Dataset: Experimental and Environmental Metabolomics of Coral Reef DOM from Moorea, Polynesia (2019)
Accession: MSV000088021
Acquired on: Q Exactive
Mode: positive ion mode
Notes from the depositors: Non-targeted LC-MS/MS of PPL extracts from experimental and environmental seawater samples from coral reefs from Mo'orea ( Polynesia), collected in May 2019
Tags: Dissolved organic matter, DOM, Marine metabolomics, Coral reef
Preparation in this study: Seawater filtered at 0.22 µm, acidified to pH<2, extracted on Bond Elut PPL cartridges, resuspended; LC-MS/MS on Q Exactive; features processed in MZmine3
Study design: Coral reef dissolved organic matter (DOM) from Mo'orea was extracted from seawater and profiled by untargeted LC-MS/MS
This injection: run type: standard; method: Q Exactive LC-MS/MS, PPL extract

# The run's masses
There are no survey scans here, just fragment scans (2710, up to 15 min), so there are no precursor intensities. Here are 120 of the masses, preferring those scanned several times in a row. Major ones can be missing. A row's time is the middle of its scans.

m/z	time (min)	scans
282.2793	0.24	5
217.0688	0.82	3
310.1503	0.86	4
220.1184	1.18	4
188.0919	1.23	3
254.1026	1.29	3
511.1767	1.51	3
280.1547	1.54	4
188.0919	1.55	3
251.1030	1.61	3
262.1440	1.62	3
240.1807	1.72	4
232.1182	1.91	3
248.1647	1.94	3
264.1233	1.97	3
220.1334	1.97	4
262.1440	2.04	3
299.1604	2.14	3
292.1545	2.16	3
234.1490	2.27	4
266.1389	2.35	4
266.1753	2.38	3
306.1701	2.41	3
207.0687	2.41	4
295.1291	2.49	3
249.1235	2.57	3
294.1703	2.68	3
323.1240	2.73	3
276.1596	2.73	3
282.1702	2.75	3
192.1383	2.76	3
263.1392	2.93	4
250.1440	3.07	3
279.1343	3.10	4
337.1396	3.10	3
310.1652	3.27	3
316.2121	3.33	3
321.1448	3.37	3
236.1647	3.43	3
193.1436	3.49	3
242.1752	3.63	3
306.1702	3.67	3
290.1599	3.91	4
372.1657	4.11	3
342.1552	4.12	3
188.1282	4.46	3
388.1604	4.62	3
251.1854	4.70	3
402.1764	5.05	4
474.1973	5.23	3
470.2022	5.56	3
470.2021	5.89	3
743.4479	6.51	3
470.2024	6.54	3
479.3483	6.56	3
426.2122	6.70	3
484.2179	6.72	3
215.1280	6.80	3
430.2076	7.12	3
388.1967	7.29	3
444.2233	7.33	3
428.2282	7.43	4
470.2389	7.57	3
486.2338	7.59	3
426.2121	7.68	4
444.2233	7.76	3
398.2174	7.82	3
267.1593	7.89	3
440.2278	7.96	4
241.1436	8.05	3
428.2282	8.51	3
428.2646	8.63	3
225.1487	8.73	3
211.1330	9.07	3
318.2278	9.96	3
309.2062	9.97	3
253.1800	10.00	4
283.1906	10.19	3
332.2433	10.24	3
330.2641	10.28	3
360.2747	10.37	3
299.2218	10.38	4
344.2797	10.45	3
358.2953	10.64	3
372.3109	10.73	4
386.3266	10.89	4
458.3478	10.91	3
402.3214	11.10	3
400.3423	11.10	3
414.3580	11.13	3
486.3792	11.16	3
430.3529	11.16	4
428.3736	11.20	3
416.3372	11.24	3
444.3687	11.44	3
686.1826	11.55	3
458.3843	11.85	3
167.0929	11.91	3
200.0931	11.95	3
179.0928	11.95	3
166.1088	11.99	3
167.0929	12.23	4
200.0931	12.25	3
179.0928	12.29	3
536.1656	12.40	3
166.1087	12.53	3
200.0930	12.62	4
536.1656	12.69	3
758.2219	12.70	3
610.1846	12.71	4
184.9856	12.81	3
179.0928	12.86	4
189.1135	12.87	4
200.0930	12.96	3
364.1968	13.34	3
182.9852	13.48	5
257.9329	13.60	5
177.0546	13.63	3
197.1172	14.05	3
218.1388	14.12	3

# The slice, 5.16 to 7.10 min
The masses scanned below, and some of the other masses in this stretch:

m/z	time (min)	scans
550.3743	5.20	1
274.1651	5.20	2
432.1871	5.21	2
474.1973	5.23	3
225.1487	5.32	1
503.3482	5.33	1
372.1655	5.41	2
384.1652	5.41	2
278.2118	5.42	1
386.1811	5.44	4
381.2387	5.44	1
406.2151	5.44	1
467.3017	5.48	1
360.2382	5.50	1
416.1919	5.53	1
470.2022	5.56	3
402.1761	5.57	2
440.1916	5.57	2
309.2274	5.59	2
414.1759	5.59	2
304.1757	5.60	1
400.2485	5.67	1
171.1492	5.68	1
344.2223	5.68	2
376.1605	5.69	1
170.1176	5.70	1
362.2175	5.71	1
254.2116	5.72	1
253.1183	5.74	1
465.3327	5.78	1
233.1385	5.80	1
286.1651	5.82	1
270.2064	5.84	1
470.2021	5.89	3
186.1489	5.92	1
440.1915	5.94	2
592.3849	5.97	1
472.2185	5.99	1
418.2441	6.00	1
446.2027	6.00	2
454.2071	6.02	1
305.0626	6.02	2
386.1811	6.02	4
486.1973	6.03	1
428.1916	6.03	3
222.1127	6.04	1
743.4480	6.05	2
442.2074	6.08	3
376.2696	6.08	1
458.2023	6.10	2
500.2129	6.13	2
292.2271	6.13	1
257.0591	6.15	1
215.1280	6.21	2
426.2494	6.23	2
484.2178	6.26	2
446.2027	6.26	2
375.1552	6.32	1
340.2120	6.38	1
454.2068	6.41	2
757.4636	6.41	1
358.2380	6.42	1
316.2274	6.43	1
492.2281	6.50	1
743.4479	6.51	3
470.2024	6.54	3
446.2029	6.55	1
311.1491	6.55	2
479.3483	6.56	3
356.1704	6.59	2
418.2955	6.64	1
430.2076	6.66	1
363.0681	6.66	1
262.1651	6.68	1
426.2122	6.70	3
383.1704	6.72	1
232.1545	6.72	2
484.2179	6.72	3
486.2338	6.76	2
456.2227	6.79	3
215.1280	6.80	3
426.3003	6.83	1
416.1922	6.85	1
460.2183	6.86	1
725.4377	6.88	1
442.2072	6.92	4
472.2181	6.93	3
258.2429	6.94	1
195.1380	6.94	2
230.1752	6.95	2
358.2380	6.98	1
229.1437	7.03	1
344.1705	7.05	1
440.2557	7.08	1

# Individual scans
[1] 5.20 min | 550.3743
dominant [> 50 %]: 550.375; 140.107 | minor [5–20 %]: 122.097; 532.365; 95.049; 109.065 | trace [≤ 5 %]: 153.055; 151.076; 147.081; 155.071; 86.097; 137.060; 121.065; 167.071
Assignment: Fragment formulas: 140.107 C8H14NO+, 122.097 C8H12N+. Level 4: C31H51NO7 | [M+H]+.

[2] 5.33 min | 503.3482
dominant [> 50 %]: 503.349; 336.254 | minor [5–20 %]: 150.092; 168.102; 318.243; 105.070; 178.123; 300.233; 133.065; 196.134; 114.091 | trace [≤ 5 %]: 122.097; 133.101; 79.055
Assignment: Fragment formulas: 336.254 C20H34NO3+, 318.243 C20H32NO2+, 178.123 C11H16NO+, 168.102 C9H14NO2+, 150.092 C9H12NO+, 105.070 C8H9+. Composition C29H47N2O5+; not identified further. Estimated probability 0.97.

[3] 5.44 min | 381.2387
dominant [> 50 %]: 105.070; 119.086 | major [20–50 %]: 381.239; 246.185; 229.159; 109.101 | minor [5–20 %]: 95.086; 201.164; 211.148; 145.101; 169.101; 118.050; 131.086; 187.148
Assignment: Peaks explained: 246.185 C16H24NO+, 119.086 C9H11+, 105.070 C8H9+. Ion C20H33N2O5+; neutral C20H32N2O5, RDBE 6; structure open.

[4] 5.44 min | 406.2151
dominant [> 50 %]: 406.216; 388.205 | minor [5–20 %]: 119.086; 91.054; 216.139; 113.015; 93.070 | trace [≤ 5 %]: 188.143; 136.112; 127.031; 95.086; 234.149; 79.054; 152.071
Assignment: Peaks explained: 388.205 C23H31ClNO2+, 119.086 C9H11+, 91.054 C7H7+. Likely formula C23H32ClNO3 ([M+H]+, ion C23H33ClNO3+). Estimated probability 0.90.
Chance of each structure for C23H32ClNO3 [M+H]+: 19% halichlorine, CC1C=CC(O)C=C(Cl)CCOC(=O)C2=CCC3CCCC4(CCCC14)N3C2; 81% other

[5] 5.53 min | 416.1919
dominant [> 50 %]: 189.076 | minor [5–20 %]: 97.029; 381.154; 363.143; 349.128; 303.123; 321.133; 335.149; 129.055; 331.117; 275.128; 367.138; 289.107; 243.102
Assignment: Peaks explained: 381.154 C19H25O8+, 189.076 C8H13O5+, 97.029 C5H5O2+. Likely formula C19H26O9 ([M+NH4]+, ion C19H30NO9+). Estimated probability 0.86.

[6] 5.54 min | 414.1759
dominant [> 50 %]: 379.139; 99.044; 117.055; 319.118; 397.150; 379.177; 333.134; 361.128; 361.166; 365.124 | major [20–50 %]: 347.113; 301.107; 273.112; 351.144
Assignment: Assigned product ions: 397.150 C19H25O9+, 379.139 C19H23O8+, 333.134 C18H21O6+, 319.118 C17H19O6+, 117.055 C5H9O3+, 99.044 C5H7O2+. Likely formula C19H24O9 ([M+NH4]+, ion C19H28NO9+). Estimated probability 0.99.

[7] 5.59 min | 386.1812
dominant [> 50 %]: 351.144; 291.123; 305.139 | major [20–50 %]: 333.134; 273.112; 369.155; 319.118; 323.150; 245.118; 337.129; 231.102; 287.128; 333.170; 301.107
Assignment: Peaks explained: 351.144 C18H23O7+, 305.139 C17H21O5+, 291.123 C16H19O5+. Likely formula C18H24O8 ([M+NH4]+, ion C18H28NO8+). Estimated probability 0.97.

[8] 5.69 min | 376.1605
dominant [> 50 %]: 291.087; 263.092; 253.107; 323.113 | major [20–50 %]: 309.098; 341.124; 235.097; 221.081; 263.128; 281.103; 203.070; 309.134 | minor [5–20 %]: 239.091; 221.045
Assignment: Assigned product ions: 341.124 C16H21O8+, 323.113 C16H19O7+, 309.098 C15H17O7+, 291.087 C15H15O6+, 263.092 C14H15O5+, 253.107 C13H17O5+. Likely formula C16H22O9 ([M+NH4]+, ion C16H26NO9+). Estimated probability 0.98.

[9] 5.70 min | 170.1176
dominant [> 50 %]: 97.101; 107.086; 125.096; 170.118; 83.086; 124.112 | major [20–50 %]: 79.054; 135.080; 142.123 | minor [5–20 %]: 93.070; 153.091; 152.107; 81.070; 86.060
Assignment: Assigned product ions: 125.096 C8H13O+, 107.086 C8H11+, 97.101 C7H13+, 83.086 C6H11+. Composition C9H16NO2+; not identified further. May be an in-source fragment. Estimated probability 1.00.

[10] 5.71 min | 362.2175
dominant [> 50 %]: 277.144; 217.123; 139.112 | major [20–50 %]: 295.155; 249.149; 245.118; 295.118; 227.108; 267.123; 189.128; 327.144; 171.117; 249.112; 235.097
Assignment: Fragment formulas: 295.155 C16H23O5+, 277.144 C16H21O4+, 217.123 C14H17O2+, 139.112 C9H15O+. Likely formula C17H28O7 ([M+NH4]+, ion C17H32NO7+). Estimated probability 0.99.

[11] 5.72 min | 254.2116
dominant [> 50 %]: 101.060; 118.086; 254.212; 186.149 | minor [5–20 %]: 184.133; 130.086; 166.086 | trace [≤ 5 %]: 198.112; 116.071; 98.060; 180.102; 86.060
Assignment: Fragments: 186.149 C10H20NO2+, 118.086 C5H12NO2+, 101.060 C5H9O2+. Composition C15H28NO2+; not identified further. Estimated probability 1.00.

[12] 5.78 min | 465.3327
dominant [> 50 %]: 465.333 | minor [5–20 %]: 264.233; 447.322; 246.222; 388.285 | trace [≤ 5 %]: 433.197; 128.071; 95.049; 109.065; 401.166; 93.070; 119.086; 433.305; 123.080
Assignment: Assigned ions: 447.322 C26H43N2O4+, 264.233 C17H30NO+. Tentative composition C26H45N2O5+. Estimated probability 0.89.

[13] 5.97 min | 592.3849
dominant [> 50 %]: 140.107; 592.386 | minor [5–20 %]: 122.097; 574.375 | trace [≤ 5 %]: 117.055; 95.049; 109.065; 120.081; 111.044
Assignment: Fragments: 574.375 C33H52NO7+, 140.107 C8H14NO+, 122.097 C8H12N+. Tentative composition C33H54NO8+. Estimated probability 0.84.

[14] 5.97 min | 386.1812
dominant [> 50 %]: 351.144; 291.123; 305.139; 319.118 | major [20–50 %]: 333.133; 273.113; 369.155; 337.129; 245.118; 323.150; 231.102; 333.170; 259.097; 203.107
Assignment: Assigned product ions: 351.144 C18H23O7+, 305.139 C17H21O5+, 291.123 C16H19O5+. Likely formula C18H24O8 ([M+NH4]+, ion C18H28NO8+). Estimated probability 0.98.

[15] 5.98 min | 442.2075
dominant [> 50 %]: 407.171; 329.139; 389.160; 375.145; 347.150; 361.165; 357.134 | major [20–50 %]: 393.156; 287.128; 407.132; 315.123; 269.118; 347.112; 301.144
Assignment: Assigned ions: 407.171 C21H27O8+, 329.139 C19H21O5+. Likely formula C21H28O9 ([M+NH4]+, ion C21H32NO9+). Estimated probability 0.97.

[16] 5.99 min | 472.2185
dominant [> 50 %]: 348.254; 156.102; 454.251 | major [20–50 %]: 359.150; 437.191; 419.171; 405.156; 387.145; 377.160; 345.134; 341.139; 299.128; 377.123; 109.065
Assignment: Fragments: 359.150 C20H23O6+, 156.102 C8H14NO2+. Composition C22H34NO10+; not identified further. Estimated probability 0.96.

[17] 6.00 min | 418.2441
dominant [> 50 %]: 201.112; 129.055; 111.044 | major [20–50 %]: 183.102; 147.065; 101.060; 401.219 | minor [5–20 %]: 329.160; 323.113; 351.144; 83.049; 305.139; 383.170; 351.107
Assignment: Fragment formulas: 201.112 C10H17O4+, 183.102 C10H15O3+, 129.055 C6H9O3+, 111.044 C6H7O2+. Composition C20H36NO8+; not identified further. Estimated probability 1.00.

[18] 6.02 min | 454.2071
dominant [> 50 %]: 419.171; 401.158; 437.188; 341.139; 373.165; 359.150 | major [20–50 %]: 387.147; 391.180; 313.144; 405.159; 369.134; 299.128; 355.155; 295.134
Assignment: Fragment formulas: 419.171 C22H27O8+, 341.139 C20H21O5+. Likely formula C22H28O9 ([M+NH4]+, ion C22H32NO9+). Estimated probability 0.98.

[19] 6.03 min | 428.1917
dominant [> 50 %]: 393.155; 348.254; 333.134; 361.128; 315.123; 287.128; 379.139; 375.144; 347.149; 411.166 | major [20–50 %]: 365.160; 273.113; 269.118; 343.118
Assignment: Fragments: 393.155 C20H25O8+, 361.128 C19H21O7+, 333.134 C18H21O6+, 315.123 C18H19O5+. Likely formula C20H26O9 ([M+NH4]+, ion C20H30NO9+). Estimated probability 0.97.

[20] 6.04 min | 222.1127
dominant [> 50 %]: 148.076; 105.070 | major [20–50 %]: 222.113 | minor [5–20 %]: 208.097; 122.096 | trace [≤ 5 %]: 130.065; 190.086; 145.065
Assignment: Assigned product ions: 208.097 C11H14NO3+, 148.076 C9H10NO+, 105.070 C8H9+. Composition C12H16NO3+; not identified further. Estimated probability 1.00.

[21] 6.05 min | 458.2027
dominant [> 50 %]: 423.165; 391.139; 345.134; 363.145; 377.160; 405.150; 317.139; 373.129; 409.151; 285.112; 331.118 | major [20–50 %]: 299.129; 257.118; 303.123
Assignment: Fragments: 423.165 C21H27O9+, 391.139 C20H23O8+. Likely formula C21H28O10 ([M+NH4]+, ion C21H32NO10+). Estimated probability 0.96.

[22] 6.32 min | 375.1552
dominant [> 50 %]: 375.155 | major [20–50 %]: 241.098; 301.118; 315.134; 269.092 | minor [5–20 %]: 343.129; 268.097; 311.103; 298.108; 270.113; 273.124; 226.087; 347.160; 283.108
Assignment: Peaks explained: 315.134 C17H19N2O4+, 301.118 C16H17N2O4+, 269.092 C15H13N2O3+, 241.098 C14H13N2O2+. Likely formula C19H22N2O6 ([M+H]+, ion C19H23N2O6+). Estimated probability 0.92.

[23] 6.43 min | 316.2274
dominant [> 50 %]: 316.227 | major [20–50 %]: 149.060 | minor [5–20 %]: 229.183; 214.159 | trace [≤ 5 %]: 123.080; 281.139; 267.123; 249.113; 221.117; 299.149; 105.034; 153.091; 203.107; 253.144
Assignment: Assigned product ions: 214.159 C15H20N+, 149.060 C9H9O2+. Composition C20H30NO2+; not identified further. Estimated probability 0.96.

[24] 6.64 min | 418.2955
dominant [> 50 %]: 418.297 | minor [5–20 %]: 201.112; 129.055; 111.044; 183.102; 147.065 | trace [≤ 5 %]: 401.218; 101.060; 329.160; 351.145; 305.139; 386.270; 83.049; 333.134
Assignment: Fragment formulas: 201.112 C10H17O4+, 129.055 C6H9O3+. Tentative composition C25H40NO4+. Estimated probability 0.57.

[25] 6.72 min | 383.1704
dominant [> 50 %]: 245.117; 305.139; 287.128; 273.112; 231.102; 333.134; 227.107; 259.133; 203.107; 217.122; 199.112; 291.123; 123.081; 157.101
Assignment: Assigned product ions: 305.139 C17H21O5+, 245.117 C15H17O3+. Composition C19H27O8+; not identified further. Estimated probability 1.00.

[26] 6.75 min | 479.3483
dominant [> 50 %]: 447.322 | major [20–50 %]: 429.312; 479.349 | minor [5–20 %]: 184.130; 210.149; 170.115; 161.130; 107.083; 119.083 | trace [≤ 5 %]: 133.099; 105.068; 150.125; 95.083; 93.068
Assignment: Mass differences fit CH4O to 447.322. Tentative formulas, best first: C27H47N2O5+, score 0.16.

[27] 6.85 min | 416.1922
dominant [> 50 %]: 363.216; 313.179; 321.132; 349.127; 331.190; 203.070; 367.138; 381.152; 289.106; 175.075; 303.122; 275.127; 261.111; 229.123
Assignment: Fragment formulas: 203.070 C12H11O3+, 175.075 C11H11O2+. Likely formula C19H26O9 ([M+NH4]+, ion C19H30NO9+).

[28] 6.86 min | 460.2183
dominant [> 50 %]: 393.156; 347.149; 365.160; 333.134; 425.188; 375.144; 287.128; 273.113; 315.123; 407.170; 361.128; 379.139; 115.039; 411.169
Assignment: Peaks explained: 365.160 C19H25O7+, 347.149 C19H23O6+. Likely formula C21H30O10 ([M+NH4]+, ion C21H34NO10+). Estimated probability 0.88.

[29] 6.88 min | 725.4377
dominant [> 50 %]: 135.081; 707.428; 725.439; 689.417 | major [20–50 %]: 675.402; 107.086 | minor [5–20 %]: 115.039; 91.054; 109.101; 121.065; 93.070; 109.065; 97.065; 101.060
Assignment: Mass differences fit H2O to 707.428, 2 H2O to 689.417. Tentative formulas, best first: C41H61N2O9+, score 0.69. If right, neutral C41H60N2O9, [M+H]+. Assuming C41H61N2O9+: fragments: 707.428 C41H59N2O8+, 135.081 C9H11O+.

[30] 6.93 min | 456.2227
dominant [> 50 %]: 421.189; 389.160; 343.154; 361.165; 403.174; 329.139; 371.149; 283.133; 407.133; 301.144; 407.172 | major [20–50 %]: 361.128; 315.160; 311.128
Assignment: Assigned product ions: 389.160 C21H25O7+, 343.154 C20H23O5+. Composition C22H34NO9+; not identified further. Estimated probability 1.00.

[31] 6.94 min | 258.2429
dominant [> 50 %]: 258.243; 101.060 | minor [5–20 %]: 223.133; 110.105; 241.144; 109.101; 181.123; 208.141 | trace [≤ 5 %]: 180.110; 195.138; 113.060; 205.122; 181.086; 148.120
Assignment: Fragment formulas: 113.060 C6H9O2+, 109.101 C8H13+, 101.060 C5H9O2+. Composition C15H32NO2+; not identified further. Estimated probability 0.90.

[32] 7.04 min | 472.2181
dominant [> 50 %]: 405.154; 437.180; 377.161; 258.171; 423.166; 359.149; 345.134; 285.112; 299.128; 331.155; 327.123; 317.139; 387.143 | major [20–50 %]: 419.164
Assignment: Mass differences fit H2O + NH3 to 437.180. Assigned product ions: 437.180 C22H29O9+, 423.166 C21H27O9+, 377.161 C20H25O7+, 359.149 C20H23O6+, 345.134 C19H21O6+, 258.171 C13H24NO4+. Composition C22H34NO10+; not identified further. Estimated probability 0.99.

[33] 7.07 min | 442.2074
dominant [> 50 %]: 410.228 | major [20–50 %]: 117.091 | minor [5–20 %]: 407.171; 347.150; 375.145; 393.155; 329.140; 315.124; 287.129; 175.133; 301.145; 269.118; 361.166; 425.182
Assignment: Mass differences fit H2O + NH3 to 407.171. Peaks explained: 407.171 C21H27O8+, 347.150 C19H23O6+, 117.091 C6H13O2+. Likely formula C21H28O9 ([M+NH4]+, ion C21H32NO9+).

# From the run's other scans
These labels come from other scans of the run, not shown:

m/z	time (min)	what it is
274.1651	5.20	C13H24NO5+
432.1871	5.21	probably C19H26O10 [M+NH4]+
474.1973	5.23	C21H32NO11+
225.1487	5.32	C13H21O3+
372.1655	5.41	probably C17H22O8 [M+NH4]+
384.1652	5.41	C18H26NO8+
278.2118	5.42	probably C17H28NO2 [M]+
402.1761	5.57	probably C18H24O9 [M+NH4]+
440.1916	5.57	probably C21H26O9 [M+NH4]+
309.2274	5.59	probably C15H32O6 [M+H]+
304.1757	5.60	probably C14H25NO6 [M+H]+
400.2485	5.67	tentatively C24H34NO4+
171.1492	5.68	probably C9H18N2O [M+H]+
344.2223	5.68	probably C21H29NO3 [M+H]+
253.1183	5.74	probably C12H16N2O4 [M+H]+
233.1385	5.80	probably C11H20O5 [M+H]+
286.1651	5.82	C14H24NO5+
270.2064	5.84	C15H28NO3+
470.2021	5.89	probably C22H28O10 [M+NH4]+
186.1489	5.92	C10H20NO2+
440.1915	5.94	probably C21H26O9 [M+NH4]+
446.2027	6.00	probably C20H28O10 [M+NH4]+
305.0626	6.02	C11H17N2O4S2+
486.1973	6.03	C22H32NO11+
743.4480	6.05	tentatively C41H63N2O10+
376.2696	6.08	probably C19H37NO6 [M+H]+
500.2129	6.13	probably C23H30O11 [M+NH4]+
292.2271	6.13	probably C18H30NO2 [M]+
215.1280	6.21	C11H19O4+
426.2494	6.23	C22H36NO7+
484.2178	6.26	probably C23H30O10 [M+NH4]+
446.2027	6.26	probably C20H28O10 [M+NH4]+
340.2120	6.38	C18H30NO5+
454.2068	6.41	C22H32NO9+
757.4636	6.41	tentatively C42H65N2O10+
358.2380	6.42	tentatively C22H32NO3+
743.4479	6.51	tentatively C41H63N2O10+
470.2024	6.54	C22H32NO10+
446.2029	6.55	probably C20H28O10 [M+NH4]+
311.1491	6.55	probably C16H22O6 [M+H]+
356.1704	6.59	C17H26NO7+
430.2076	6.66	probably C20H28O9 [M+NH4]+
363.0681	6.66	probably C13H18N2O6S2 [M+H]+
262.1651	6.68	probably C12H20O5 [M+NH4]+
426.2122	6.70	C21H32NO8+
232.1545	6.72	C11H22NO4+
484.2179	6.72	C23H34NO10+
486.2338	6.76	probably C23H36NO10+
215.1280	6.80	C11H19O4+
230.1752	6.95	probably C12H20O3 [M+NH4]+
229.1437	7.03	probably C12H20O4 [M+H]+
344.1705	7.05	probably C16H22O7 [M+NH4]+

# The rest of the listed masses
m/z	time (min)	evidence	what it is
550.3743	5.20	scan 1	probably C31H51NO7 [M+H]+
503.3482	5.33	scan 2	C29H47N2O5+
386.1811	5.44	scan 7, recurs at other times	probably C18H24O8 [M+NH4]+ (perhaps background, or a peak's tail)
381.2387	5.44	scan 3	C20H33N2O5+
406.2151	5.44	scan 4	probably C23H32ClNO3 [M+H]+
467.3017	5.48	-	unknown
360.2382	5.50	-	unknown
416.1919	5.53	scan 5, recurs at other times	probably C19H26O9 [M+NH4]+ (perhaps background, or a peak's tail)
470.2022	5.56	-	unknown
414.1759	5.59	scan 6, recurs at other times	probably C19H24O9 [M+NH4]+ (perhaps background, or a peak's tail)
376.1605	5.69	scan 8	probably C16H22O9 [M+NH4]+
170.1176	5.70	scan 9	C9H16NO2+
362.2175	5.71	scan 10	probably C17H28O7 [M+NH4]+
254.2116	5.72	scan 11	C15H28NO2+
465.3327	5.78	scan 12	tentatively C26H45N2O5+
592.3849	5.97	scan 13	tentatively C33H54NO8+
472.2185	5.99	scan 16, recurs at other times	C22H34NO10+ (perhaps background, or a peak's tail)
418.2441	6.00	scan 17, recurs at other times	C20H36NO8+ (perhaps background, or a peak's tail)
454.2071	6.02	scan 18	probably C22H28O9 [M+NH4]+
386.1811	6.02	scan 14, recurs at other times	probably C18H24O8 [M+NH4]+ (perhaps background, or a peak's tail)
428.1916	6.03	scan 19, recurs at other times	probably C20H26O9 [M+NH4]+ (perhaps background, or a peak's tail)
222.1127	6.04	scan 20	C12H16NO3+
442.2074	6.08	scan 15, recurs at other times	probably C21H28O9 [M+NH4]+ (perhaps background, or a peak's tail)
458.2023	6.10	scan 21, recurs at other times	probably C21H28O10 [M+NH4]+ (perhaps background, or a peak's tail)
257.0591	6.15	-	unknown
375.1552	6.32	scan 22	probably C19H22N2O6 [M+H]+
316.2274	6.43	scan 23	C20H30NO2+
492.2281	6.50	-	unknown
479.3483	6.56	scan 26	unknown
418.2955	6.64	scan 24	tentatively C25H40NO4+
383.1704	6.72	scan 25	C19H27O8+
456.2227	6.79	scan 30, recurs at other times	C22H34NO9+ (perhaps background, or a peak's tail)
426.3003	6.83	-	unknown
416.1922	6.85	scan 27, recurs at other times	probably C19H26O9 [M+NH4]+ (perhaps background, or a peak's tail)
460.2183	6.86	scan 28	probably C21H30O10 [M+NH4]+
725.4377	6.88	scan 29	unknown
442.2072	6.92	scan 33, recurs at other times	probably C21H28O9 [M+NH4]+ (perhaps background, or a peak's tail)
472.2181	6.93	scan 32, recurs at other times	C22H34NO10+ (perhaps background, or a peak's tail)
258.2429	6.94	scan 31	C15H32NO2+
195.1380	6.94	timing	probably [M+H-H2O]+ of the molecule that gives 230.1752 (C12H20O3)
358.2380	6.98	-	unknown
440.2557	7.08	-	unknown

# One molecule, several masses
- At 6.95 min, 2 masses probably come from one molecule, C12H20O3: 230.1752 [M+NH4]+ and 195.1380 [M+H-H2O]+.